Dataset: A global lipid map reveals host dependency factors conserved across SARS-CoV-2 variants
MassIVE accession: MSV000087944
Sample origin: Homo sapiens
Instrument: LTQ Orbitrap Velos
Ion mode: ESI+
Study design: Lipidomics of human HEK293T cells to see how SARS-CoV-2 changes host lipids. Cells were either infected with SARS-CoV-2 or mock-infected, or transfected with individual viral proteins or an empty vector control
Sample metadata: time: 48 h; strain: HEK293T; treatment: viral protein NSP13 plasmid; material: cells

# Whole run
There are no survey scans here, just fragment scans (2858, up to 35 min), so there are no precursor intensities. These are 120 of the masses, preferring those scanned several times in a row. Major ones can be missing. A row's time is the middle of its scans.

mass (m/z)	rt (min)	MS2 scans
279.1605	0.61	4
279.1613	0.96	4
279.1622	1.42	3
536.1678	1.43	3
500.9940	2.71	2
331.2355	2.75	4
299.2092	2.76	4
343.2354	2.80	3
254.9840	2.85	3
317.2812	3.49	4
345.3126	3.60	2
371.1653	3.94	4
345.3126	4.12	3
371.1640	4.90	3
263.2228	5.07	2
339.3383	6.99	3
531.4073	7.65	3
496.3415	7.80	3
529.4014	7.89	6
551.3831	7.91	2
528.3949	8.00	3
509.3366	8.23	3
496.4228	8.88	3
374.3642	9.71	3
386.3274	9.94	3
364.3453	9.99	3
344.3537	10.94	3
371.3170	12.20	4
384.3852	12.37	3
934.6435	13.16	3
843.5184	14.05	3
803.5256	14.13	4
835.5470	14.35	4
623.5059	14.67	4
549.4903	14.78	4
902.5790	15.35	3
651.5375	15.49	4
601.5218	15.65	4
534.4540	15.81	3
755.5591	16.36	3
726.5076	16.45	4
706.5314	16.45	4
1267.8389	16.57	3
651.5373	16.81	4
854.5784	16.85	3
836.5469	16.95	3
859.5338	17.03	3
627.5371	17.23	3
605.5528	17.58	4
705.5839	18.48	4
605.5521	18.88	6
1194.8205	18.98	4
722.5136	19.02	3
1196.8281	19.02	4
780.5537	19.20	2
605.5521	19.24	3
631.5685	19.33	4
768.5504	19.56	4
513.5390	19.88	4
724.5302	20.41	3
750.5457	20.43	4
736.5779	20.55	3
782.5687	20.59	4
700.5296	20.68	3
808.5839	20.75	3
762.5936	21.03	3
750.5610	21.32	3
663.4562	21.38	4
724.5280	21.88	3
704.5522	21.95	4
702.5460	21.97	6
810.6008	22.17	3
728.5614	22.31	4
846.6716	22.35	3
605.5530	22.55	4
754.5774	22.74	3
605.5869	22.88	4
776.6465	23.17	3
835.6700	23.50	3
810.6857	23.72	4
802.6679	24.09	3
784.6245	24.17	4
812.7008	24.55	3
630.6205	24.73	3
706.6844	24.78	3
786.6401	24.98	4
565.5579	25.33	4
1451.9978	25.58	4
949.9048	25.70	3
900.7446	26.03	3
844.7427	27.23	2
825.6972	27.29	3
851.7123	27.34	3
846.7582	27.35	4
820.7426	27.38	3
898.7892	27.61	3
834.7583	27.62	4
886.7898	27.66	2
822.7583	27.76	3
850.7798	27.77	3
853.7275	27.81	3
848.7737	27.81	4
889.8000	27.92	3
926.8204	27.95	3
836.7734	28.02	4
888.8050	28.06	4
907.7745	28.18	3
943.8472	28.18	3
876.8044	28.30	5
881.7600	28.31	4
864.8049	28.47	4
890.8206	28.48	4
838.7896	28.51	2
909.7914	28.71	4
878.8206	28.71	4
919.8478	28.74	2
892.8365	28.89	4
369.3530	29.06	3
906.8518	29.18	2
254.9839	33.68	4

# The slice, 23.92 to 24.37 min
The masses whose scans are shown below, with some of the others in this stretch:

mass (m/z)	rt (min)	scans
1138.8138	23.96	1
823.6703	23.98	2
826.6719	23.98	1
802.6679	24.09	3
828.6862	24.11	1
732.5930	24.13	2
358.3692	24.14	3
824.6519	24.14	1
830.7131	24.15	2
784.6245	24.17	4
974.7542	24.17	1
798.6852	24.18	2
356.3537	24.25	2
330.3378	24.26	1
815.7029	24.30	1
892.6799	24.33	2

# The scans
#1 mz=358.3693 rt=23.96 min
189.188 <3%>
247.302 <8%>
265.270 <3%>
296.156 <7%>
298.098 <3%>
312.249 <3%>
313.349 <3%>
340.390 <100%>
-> Ion formula C22H48NO2+; adduct and structure open.

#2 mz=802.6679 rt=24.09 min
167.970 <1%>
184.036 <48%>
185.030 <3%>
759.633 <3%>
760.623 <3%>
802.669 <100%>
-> Ion formula C46H93NO7P+; adduct and structure open. This scan alone may not settle the call.

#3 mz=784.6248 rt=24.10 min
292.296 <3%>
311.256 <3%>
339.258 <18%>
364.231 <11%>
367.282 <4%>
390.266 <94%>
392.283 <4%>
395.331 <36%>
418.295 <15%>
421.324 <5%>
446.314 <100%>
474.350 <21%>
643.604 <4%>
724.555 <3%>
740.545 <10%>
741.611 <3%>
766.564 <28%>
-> Best ion formula, uncertain: C45H87NO7P+.
Peak assignments:
- 339.258 C23H33NO+•
- 390.266 C23H36NO4+
- 643.604 C43H79O3+ (loss of C2H8NO4P)

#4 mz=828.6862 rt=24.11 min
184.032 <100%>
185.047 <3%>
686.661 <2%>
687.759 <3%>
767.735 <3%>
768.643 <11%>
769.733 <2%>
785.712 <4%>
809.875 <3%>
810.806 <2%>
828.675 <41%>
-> Tentatively the lipid PC O-40:2 (C48H94NO7P, [M+H]+). This scan alone may not settle the call.

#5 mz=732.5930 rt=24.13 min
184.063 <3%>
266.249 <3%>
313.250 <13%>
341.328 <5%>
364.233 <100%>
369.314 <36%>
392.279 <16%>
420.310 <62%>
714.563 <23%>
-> Best ion formula, uncertain: C41H83NO7P+.

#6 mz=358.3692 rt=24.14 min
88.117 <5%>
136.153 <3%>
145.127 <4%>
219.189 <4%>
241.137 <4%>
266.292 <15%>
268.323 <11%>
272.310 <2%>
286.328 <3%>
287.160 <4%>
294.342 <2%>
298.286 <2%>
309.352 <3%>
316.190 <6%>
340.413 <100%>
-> Best ion formula, uncertain: C22H48NO2+.

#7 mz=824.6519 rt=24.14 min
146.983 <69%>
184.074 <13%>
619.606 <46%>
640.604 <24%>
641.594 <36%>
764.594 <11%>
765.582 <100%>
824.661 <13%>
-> Best ion formula, uncertain: C46H92NNaO7P+. Class: Glycerophospholipids.
Peak assignments:
- 146.983 C2H5NaO4P+
- 619.606 C41H79O3+
- 764.594 C43H84NNaO6P+ (loss of C3H8O)
- 765.582 C43H83NaO7P+ (loss of C3H9N)
- 824.661 C46H92NNaO7P+ precursor

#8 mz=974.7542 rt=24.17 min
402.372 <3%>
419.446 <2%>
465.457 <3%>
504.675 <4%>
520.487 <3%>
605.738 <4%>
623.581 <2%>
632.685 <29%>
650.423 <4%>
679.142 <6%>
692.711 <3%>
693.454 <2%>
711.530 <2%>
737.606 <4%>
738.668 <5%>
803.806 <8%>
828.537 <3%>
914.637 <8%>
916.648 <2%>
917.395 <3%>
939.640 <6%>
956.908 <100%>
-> Best ion formula, uncertain: C54H104NO13+. This scan alone may not settle the call. Some main peaks are unassigned, so the spectrum may be mixed.

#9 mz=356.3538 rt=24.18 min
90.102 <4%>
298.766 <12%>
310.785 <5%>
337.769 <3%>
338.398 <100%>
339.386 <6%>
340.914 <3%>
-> Ion formula C22H46NO2+; adduct and structure open. Some main peaks are unassigned, so the spectrum may be mixed.

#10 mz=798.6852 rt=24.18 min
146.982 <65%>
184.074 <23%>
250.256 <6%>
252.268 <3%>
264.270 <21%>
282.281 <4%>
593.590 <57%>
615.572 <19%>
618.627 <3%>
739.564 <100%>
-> Best ion formula, uncertain: C47H92NO8+. This scan alone may not settle the call.

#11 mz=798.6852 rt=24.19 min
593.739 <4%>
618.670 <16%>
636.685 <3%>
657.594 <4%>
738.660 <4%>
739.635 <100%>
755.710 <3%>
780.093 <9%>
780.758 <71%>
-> Best ion formula, uncertain: C47H92NO8+. This scan alone may not settle the call.

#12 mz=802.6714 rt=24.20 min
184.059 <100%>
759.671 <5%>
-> Best ion formula, uncertain: C46H93NO7P+. This scan alone may not settle the call.

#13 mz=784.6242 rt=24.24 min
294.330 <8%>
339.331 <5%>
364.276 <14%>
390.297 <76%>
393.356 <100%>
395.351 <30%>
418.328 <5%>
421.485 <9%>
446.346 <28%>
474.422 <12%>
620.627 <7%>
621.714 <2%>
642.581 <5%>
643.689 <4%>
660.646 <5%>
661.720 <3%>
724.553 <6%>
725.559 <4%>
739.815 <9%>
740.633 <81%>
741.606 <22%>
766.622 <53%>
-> Best ion formula, uncertain: C45H87NO7P+.

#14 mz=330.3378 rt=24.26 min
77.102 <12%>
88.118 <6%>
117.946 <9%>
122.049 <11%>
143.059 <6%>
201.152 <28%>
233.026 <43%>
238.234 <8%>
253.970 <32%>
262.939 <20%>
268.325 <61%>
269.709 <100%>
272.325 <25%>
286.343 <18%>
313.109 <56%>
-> Best ion formula, uncertain: C20H44NO2+. Some main peaks are unassigned, so the spectrum may be mixed.

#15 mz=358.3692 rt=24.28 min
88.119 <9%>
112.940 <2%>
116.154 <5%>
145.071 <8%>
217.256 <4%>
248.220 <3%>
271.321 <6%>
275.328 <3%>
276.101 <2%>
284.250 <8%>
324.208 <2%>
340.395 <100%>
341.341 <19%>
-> Ion formula C22H48NO2+; adduct and structure open. Some main peaks are unassigned, so the spectrum may be mixed.

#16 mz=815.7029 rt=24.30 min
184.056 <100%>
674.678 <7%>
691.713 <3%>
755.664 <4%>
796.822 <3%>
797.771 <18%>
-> Best ion formula, uncertain: C47H96N2O6P+. This scan alone may not settle the call. Some main peaks are unassigned, so the spectrum may be mixed.

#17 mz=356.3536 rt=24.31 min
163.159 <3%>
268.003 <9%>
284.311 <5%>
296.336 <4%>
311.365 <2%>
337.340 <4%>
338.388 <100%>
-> Ion formula C22H46NO2+; adduct and structure open. Some main peaks are unassigned, so the spectrum may be mixed.

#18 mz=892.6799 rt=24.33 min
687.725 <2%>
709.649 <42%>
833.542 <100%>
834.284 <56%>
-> Ion formula C50H96NNaO8P+; adduct and structure open. This scan alone may not settle the call. Some main peaks are unassigned, so the spectrum may be mixed.

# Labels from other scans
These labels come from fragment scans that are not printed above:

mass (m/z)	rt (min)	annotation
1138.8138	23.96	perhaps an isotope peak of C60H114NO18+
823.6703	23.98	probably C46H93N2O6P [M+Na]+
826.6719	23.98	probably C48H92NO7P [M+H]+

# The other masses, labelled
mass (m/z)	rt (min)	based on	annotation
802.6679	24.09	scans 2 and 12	probably C46H93NO7P+
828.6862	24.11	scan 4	tentatively PC O-40:2, C48H94NO7P [M+H]+
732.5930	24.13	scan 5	tentatively C41H83NO7P+
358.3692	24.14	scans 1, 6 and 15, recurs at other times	probably C22H48NO2+ (perhaps background, or a peak's tail)
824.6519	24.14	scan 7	tentatively C46H92NNaO7P+
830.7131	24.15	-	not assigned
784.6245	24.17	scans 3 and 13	tentatively C45H87NO7P+
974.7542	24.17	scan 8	tentatively C54H104NO13+ (the spectrum may be mixed)
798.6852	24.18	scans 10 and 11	tentatively C47H92NO8+
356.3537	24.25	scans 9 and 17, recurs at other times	probably C22H46NO2+ (the spectrum may be mixed) (perhaps background, or a peak's tail)
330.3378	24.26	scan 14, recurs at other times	tentatively C20H44NO2+ (the spectrum may be mixed) (perhaps background, or a peak's tail)
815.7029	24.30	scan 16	tentatively C47H96N2O6P+ (the spectrum may be mixed)
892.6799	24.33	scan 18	probably C50H96NNaO8P+ (the spectrum may be mixed)